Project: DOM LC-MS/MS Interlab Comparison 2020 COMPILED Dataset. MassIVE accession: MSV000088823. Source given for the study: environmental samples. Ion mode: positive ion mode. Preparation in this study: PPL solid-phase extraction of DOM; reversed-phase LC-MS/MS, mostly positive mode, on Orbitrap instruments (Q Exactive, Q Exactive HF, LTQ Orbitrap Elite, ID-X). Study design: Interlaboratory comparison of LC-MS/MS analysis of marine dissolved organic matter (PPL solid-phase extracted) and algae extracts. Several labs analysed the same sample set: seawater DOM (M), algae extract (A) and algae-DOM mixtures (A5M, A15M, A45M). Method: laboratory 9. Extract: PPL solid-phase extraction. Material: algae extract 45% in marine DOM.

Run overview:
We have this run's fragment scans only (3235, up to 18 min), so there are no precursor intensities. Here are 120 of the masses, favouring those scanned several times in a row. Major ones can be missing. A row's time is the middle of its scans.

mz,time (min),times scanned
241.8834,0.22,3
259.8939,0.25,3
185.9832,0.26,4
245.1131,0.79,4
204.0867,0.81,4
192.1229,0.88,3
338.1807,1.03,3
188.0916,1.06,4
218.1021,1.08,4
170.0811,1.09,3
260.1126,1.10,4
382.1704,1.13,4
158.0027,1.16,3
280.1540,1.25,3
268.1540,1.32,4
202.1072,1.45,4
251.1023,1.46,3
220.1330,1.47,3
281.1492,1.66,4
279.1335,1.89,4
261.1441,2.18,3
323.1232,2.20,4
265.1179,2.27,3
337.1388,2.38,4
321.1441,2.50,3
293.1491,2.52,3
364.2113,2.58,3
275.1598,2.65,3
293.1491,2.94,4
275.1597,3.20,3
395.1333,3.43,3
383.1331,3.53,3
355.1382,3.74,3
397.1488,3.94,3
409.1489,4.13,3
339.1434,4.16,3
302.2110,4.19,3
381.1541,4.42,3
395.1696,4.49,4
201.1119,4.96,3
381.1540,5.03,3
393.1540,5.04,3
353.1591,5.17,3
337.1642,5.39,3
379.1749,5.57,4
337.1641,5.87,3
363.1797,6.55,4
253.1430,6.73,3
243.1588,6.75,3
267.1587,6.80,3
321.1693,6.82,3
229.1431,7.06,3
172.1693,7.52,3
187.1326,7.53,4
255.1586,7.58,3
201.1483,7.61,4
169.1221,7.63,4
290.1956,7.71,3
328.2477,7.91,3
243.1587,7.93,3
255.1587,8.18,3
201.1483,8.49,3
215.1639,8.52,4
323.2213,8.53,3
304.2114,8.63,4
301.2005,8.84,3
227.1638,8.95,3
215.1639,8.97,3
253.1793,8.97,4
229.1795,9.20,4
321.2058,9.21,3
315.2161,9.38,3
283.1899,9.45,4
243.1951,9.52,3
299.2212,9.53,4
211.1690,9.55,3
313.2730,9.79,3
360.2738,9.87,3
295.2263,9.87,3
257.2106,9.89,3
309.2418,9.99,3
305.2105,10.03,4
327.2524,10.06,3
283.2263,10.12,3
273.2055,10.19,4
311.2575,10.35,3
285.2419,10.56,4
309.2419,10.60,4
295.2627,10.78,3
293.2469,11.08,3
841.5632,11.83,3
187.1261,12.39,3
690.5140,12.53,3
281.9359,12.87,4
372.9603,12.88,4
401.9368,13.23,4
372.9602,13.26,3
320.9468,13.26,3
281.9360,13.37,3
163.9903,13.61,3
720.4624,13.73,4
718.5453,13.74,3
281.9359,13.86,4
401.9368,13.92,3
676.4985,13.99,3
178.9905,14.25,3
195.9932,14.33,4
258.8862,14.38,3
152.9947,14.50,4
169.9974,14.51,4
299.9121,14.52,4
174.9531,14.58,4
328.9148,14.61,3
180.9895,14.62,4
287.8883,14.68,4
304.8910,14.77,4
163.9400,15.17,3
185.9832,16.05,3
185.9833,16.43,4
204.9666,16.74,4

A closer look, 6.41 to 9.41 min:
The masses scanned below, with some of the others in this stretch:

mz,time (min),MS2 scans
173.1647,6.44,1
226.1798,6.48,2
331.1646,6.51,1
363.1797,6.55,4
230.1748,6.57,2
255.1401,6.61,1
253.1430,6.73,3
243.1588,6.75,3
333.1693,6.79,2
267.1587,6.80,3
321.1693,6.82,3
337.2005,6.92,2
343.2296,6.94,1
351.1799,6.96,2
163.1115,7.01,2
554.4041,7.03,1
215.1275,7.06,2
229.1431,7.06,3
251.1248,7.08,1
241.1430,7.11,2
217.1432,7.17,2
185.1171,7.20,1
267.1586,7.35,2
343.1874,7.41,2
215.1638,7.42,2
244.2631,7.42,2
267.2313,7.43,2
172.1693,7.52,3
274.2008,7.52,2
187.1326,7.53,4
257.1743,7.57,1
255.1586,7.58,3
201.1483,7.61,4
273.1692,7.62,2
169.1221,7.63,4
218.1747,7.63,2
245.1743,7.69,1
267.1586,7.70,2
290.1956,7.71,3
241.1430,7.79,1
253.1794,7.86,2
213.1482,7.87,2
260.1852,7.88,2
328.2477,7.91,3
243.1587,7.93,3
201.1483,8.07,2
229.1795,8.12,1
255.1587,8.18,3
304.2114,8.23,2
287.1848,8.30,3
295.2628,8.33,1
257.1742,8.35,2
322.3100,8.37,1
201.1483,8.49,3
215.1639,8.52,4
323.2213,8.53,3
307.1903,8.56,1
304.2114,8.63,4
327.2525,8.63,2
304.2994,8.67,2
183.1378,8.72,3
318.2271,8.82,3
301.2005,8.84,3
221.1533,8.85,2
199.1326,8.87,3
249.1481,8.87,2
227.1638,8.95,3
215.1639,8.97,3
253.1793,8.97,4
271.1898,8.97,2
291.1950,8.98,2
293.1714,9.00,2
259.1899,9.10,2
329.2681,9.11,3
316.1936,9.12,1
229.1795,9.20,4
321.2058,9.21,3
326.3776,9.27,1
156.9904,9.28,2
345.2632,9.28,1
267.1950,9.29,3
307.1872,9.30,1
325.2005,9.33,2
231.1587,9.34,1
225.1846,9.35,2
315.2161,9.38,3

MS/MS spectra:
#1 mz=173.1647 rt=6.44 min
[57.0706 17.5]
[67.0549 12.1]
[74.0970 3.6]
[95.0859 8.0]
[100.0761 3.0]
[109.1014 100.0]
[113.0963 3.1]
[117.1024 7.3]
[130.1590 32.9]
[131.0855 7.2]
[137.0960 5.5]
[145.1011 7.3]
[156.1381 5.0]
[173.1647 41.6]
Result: Peaks explained: 130.1590 C8H20N+, 117.1024 C5H13N2O+, 109.1014 C8H13+, 95.0859 C7H11+, 67.0549 C5H7+, 57.0706 C4H9+. Ion C9H21N2O+, likely [M+H]+ of C9H20N2O; structure open. Estimated probability 0.95. Class: Organic carbonic acids and derivatives.
Candidates for C9H20N2O [M+H]+, with the chance of each:
- 1,1-dibutylurea, CCCCN(CCCC)C(N)=O: 0.21
- not listed: 0.79

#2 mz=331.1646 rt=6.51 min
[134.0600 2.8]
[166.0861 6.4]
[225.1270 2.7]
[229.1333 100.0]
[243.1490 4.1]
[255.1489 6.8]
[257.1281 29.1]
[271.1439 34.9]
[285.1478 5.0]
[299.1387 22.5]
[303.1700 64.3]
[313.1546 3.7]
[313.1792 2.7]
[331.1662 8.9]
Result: Losses from the precursor: CO to 303.1700, CH4O to 299.1387, C2H4O2 to 271.1439. Ion C18H23N2O4+, likely [M+H]+ of C18H22N2O4; structure open. Estimated probability 0.86.

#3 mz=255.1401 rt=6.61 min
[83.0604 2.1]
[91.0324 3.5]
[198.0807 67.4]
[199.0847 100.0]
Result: Ion formula C14H21O4+; adduct and structure open. What was isolated is the M+2 isotope of that ion.

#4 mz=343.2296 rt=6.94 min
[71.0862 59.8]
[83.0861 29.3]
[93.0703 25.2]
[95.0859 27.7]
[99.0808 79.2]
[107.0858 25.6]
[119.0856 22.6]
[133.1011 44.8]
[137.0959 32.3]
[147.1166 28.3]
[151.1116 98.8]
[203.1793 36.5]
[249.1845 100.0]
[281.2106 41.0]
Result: By mass alone: 151.1116 C10H15O+, 137.0959 C9H13O+, 133.1011 C10H13+, 99.0808 C6H11O+, 83.0861 C6H11+. Formula: undetermined. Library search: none.

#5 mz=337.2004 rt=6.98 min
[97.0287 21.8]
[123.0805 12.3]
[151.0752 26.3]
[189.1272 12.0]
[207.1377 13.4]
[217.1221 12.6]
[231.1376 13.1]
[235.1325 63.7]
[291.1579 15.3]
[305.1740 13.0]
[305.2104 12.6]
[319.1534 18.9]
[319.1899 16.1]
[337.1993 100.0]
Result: Losses from the precursor: H2O to 319.1899. By mass alone: 123.0805 C8H11O+, 97.0287 C5H5O2+. Formula: undetermined. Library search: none.

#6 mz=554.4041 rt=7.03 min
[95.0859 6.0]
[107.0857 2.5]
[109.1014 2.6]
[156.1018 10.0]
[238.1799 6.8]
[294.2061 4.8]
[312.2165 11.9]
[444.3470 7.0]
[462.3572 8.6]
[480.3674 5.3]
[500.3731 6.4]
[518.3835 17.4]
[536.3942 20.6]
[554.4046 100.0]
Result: Peaks explained: 536.3942 C31H54NO6+, 518.3835 C31H52NO5+, 500.3731 C31H50NO4+, 444.3470 C28H46NO3+, 238.1799 C14H24NO2+, 156.1018 C8H14NO2+. Ion formula C31H56NO7+; adduct and structure open. Estimated probability 0.91.

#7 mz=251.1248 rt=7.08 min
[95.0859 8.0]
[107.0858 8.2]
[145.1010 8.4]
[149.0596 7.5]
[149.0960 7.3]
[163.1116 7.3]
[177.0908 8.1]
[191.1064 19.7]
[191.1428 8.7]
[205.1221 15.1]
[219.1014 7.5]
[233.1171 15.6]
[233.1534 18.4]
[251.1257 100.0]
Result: Fragments: 191.1064 C12H15O2+, 145.1010 C11H13+. Ion C12H20NaO4+, likely [M+Na]+ of C12H20O4; structure open. Estimated probability 0.90.

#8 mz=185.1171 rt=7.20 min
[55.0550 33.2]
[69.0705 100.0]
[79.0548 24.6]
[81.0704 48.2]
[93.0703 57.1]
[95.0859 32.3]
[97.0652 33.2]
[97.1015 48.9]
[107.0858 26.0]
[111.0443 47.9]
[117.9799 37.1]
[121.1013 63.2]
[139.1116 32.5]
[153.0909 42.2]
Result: Losses from the precursor: CH4O to 153.0909, CH2O2 to 139.1116, CH2O2 + H2O to 121.1013. Ion C10H17O3+, likely [M+H]+ of C10H16O3; structure open. Estimated probability 0.76.
Candidates, with the chance of each:
- Sebacic acid, O=C(O)CCCCCCCCC(=O)O as [M+H-H2O]+: 0.18
- oxacycloundecane-2,11-dione, O=C1CCCCCCCCC(=O)O1 as [M+H]+: 0.03
- not listed: 0.79

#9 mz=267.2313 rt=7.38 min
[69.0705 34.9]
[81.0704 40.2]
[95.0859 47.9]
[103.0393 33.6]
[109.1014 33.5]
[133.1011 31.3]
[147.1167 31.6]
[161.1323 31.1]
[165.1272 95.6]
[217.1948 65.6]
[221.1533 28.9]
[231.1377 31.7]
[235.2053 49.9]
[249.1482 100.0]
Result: Losses from the precursor: CH4O to 235.2053. Ion formula C17H31O2+; adduct and structure open. Estimated probability 1.00.

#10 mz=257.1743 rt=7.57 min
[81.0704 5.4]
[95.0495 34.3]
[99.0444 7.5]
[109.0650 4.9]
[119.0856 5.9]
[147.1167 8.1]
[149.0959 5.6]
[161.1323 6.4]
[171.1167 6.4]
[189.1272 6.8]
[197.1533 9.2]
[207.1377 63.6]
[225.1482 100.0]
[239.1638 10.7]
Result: Ion C14H25O4+, likely [M+H]+ of C14H24O4; structure open. Estimated probability 0.99.

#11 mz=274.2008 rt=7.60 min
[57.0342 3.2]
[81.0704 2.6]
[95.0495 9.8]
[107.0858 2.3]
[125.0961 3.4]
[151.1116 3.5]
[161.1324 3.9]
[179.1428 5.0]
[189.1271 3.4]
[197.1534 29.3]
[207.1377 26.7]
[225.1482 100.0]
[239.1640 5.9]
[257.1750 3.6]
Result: Appears at about the same time as scan 10, and the two masses fit one molecule, C14H24O4, as [M+H]+ there and [M+NH4]+ here. That would make the ion C14H28NO4+.

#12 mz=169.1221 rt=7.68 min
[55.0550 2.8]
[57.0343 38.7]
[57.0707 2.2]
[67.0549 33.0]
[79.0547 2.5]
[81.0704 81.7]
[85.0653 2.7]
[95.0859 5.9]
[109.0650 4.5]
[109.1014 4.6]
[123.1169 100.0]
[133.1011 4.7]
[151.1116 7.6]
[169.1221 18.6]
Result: Ion formula C10H17O2+; adduct and structure open. Possibly formed in the source. Estimated probability 1.00.

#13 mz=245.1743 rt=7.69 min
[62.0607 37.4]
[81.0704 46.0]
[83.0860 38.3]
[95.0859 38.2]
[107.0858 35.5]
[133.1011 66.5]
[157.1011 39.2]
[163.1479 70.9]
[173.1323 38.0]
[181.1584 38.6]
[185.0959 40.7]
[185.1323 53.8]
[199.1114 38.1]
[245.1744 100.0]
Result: Ion formula C13H25O4+; adduct and structure open. Another ion of the same compound would help confirm this. Estimated probability 0.96.

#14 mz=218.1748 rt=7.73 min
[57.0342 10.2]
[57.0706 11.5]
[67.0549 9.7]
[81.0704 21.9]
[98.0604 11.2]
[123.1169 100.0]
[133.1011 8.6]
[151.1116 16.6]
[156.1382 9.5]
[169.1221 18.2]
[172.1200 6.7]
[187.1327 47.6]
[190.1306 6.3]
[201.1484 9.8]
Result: Assigned product ions: 187.1327 C10H19O3+, 169.1221 C10H17O2+, 123.1169 C9H15+, 81.0704 C6H9+. Ion formula C11H24NO3+; adduct and structure open. Estimated probability 1.00.

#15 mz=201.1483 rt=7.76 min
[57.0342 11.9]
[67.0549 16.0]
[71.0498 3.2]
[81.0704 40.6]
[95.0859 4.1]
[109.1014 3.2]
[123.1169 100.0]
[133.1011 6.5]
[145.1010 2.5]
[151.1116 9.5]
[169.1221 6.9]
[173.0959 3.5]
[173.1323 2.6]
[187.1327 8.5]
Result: Ion C11H21O3+, likely [M+H]+ of C11H20O3; structure open. Estimated probability 0.98.

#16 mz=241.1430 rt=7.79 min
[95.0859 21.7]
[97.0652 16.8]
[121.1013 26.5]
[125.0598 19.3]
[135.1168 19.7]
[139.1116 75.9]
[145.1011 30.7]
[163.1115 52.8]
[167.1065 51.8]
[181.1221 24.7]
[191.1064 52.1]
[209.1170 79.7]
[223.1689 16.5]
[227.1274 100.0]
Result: Peaks explained: 227.1274 C12H19O4+, 209.1170 C12H17O3+, 163.1115 C11H15O+, 139.1116 C9H15O+. Ion formula C13H21O4+; adduct and structure open. Estimated probability 1.00.

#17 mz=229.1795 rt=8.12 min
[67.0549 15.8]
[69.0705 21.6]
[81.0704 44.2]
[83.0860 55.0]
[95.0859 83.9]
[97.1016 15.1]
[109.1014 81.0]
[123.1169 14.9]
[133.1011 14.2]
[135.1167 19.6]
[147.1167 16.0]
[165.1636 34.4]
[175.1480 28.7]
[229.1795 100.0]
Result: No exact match. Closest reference: Dodecanedioic acid, O=C(O)CCCCCCCCCCC(=O)O ([M+H-H2O]+ 213.1485), shifted by +16.0313 (+CH4). That gives C13H25O3+. Treat the relationship as a lead only.

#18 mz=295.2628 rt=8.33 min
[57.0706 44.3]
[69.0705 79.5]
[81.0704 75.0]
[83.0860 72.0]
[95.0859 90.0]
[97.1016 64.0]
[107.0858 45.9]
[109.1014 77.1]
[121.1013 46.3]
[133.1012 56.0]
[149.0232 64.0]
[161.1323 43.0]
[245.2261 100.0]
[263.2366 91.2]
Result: Losses from the precursor: CH4O to 263.2366. A weak lead: FA 18:1;O methyl ester, C19H36O3, [M+H-H2O]+. Estimated probability 0.65.

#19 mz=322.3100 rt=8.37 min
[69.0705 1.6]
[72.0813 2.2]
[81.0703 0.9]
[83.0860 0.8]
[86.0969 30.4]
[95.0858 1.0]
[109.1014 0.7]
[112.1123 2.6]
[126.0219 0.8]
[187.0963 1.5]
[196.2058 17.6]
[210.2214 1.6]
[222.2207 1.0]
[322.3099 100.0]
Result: Ion formula probably C21H40NO+. Estimated probability 0.82.

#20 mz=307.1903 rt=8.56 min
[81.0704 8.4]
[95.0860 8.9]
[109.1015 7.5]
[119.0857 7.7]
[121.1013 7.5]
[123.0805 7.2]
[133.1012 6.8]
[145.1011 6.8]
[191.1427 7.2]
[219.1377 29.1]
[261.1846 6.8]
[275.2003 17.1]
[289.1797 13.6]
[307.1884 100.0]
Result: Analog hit: a known compound | CC(C(=O)O)=C1CCC2(C)CCC(=O)C(C)C2C1=O | [M+H]+ | delta +42.0470 | +C3H6. Ion C18H27O4+, neutral C18H26O4. The formula is firmer than the structure.

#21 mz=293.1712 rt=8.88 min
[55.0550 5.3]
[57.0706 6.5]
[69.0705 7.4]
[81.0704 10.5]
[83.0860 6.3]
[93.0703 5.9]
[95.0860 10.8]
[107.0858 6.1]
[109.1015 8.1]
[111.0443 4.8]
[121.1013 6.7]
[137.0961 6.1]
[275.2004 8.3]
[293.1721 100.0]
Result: Ion C15H26NaO4+, likely [M+Na]+ of C15H26O4; structure open. Estimated probability 0.91.

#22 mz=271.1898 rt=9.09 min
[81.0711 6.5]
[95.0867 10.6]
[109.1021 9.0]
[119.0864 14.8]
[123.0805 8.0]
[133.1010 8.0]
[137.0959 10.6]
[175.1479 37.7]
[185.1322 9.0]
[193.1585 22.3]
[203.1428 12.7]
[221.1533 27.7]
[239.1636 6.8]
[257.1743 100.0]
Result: This mass peaks at the same time as that of scan 21, and the two masses fit one molecule, C15H26O4, as [M+Na]+ there and [M+H]+ here. Fragments: 257.1743 C14H25O4+, 221.1533 C14H21O2+, 203.1428 C14H19O+, 193.1585 C13H21O+, 175.1479 C13H19+, 119.0864 C9H11+. A weak lead: FA 14:2;O2 methyl ester, C15H26O4, [M+H]+. Estimated probability 0.55.

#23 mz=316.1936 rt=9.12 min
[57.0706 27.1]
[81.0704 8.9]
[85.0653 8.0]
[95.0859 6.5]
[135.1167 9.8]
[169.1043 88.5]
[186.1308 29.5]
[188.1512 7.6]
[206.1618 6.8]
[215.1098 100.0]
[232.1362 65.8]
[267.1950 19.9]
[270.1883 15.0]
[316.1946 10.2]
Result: Ion C16H30NO3S+, likely [M+H]+ of C16H29NO3S; structure open. Estimated probability 0.91.

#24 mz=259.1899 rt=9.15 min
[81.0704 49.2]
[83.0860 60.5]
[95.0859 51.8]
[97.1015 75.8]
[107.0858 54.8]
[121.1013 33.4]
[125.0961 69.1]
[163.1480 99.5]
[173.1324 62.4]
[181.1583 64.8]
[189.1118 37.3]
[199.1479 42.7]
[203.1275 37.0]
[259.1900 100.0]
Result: Fragment formulas: 181.1583 C12H21O+, 163.1480 C12H19+, 125.0961 C8H13O+, 97.1015 C7H13+. Ion C14H27O4+, likely [M+H]+ of C14H26O4; structure open. Estimated probability 0.95.
Candidates for C14H26O4 [M+H]+, with the chance of each:
- 12-acetyloxydodecanoic acid, CC(=O)OCCCCCCCCCCCC(=O)O: 0.10
- not listed: 0.90

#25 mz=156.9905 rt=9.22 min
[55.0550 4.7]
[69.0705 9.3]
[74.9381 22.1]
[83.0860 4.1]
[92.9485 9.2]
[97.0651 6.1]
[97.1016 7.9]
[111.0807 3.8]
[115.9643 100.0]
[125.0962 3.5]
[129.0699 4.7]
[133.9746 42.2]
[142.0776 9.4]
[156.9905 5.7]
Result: Likely inorganic or metal-containing ion. Estimated probability 0.80.

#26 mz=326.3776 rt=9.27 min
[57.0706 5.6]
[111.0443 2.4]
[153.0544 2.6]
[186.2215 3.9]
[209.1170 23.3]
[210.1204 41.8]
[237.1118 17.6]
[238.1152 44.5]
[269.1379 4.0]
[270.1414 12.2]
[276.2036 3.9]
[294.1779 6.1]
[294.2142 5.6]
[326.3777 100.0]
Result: Ion formula probably C22H48N+. Some main peaks are unassigned, so the spectrum may be mixed.

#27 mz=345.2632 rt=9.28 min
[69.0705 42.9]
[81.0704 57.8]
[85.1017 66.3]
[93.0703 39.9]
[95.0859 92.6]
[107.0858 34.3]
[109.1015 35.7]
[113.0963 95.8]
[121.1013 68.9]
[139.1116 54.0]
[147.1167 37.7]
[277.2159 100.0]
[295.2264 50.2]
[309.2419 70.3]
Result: Losses from the precursor: 2 H2O to 309.2419. A weak lead: FA 18:1;O3 methyl ester, C19H36O5, [M+H]+. Estimated probability 0.52.

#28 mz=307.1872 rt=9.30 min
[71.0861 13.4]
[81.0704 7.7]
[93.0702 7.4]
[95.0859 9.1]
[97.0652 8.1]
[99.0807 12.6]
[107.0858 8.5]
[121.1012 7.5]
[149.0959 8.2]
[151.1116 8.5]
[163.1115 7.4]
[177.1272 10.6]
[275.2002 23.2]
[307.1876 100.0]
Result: Ion formula probably C16H28NaO4+. Another ion of the same compound would help confirm this. Estimated probability 0.72.

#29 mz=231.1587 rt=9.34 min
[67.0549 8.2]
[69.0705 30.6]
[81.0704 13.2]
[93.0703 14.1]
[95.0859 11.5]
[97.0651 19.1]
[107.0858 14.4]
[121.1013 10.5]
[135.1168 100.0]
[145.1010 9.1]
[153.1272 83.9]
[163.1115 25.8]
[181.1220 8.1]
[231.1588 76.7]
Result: [M+H]+ of C12H22O4; a weak lead is 11-methoxy-11-oxoundecanoic acid, COC(=O)CCCCCCCCCC(=O)O or something close to it. Estimated probability 0.51.
Candidates for C12H22O4 [M+H]+, with the chance of each:
- 11-methoxy-11-oxoundecanoic acid, COC(=O)CCCCCCCCCC(=O)O: 0.11
- Dodecanedioic acid, O=C(O)CCCCCCCCCCC(=O)O: 0.11
- not listed: 0.78

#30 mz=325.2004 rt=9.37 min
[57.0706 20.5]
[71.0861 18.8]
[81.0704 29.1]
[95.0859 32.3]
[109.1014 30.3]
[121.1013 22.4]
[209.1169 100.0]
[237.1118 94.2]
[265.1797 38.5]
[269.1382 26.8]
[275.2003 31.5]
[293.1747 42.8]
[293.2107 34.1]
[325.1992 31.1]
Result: Losses from the precursor: CH4O to 293.1747, C4H8 to 269.1382, C2H4O2 to 265.1797. Fragments: 293.1747 C17H25O4+, 237.1118 C13H17O4+, 209.1169 C12H17O3+. Ion C18H29O5+, likely [M+H]+ of C18H28O5; structure open. Estimated probability 0.81.

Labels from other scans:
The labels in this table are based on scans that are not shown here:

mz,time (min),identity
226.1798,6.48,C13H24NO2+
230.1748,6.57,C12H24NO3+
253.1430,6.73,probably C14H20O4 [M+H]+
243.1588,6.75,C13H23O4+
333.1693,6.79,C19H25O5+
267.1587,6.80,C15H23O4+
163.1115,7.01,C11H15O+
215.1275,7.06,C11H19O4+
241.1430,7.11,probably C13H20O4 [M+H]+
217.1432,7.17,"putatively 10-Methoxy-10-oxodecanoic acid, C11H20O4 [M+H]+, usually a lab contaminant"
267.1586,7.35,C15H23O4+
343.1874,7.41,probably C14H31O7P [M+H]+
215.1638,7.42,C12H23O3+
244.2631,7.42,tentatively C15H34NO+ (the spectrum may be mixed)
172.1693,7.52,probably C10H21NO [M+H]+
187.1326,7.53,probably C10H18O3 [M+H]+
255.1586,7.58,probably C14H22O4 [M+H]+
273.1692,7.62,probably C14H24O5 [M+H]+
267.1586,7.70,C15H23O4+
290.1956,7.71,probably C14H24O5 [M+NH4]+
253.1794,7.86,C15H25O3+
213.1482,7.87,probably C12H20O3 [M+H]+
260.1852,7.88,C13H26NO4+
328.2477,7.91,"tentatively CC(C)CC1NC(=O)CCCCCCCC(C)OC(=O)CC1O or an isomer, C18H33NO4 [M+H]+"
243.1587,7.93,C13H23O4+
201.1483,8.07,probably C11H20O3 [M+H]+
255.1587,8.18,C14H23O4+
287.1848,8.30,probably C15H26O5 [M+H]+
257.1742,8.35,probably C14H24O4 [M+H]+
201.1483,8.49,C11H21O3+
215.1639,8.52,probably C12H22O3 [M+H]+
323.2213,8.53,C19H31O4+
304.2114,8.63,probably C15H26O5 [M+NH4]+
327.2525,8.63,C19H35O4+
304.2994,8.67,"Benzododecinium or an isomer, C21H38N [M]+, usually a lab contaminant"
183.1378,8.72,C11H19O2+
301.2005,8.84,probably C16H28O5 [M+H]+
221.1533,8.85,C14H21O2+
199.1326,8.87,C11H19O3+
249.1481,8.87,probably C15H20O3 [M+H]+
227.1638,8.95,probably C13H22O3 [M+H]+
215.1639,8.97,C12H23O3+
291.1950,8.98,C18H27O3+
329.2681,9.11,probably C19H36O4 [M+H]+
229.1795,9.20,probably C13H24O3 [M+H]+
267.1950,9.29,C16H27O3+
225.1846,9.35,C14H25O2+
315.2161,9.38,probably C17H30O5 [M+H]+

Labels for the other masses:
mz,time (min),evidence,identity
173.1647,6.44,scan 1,probably C9H20N2O [M+H]+
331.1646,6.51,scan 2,probably C18H22N2O4 [M+H]+
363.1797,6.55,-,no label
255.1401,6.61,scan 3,perhaps an isotope peak of C14H21O4+
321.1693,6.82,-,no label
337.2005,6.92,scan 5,no label
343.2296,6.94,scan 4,no label
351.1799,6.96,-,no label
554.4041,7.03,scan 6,C31H56NO7+
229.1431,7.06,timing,probably [M+H]+ of the molecule that gives 251.1248 (C12H20O4)
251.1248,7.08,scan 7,probably C12H20O4 [M+Na]+
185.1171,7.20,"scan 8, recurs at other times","probably C10H16O3 [M+H]+ (perhaps background, or a peak's tail)"
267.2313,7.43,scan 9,C17H31O2+
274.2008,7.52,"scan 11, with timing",probably [M+NH4]+ of the molecule that gives 257.1743 (C14H24O4)
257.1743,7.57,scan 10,probably C14H24O4 [M+H]+
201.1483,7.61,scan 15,probably C11H20O3 [M+H]+
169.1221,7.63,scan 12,C10H17O2+
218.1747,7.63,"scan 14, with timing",probably [M+NH4]+ of the molecule that gives 201.1483 (C11H20O3)
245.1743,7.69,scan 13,probably C13H25O4+
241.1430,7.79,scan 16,C13H21O4+
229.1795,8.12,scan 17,C13H25O3+
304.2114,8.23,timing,probably [M+NH4]+ of the molecule that gives 287.1848 (C15H26O5)
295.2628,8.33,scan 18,"tentatively FA 18:1;O methyl ester, C19H36O3 [M+H-H2O]+"
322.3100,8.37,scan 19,tentatively C21H40NO+
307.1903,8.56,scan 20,probably C18H26O4 [M+H]+
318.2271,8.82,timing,probably [M+NH4]+ of the molecule that gives 301.2005 (C16H28O5)
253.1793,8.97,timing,probably [M+H-H2O]+ of the molecule that gives 271.1898 (tentatively FA 14:2;O2 methyl ester)
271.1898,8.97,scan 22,"tentatively FA 14:2;O2 methyl ester, C15H26O4 [M+H]+"
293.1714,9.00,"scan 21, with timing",probably [M+Na]+ of the molecule that gives 271.1898 (tentatively FA 14:2;O2 methyl ester)
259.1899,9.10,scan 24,probably C14H26O4 [M+H]+
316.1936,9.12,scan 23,probably C16H29NO3S [M+H]+
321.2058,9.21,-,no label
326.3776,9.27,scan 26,tentatively C22H48N+ (the spectrum may be mixed)
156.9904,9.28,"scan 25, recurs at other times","probably an inorganic or metal-containing ion (perhaps background, or a peak's tail)"
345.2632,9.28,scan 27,"tentatively FA 18:1;O3 methyl ester, C19H36O5 [M+H]+"
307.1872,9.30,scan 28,tentatively C16H28NaO4+
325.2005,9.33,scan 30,probably C18H28O5 [M+H]+
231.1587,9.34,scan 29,"tentatively 11-methoxy-11-oxoundecanoic acid or an isomer, C12H22O4 [M+H]+"

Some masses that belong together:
- At 7.08 min, 2 masses probably come from one molecule, C12H20O4: 251.1248 [M+Na]+ and 229.1431 [M+H]+.
- At 7.57 min, 2 masses probably come from one molecule, C14H24O4: 257.1743 [M+H]+ and 274.2008 [M+NH4]+.
- At 7.61 min, 2 masses probably come from one molecule, C11H20O3: 201.1483 [M+H]+ and 218.1747 [M+NH4]+.
- At 8.30 min, 2 masses probably come from one molecule, C15H26O5: 287.1848 [M+H]+ and 304.2114 [M+NH4]+.
- At 8.84 min, 2 masses probably come from one molecule, C16H28O5: 301.2005 [M+H]+ and 318.2271 [M+NH4]+.
- At 8.97 min, 3 masses probably come from one molecule, tentatively FA 14:2;O2 methyl ester (C15H26O4): 271.1898 [M+H]+, 293.1714 [M+Na]+ and 253.1793 [M+H-H2O]+.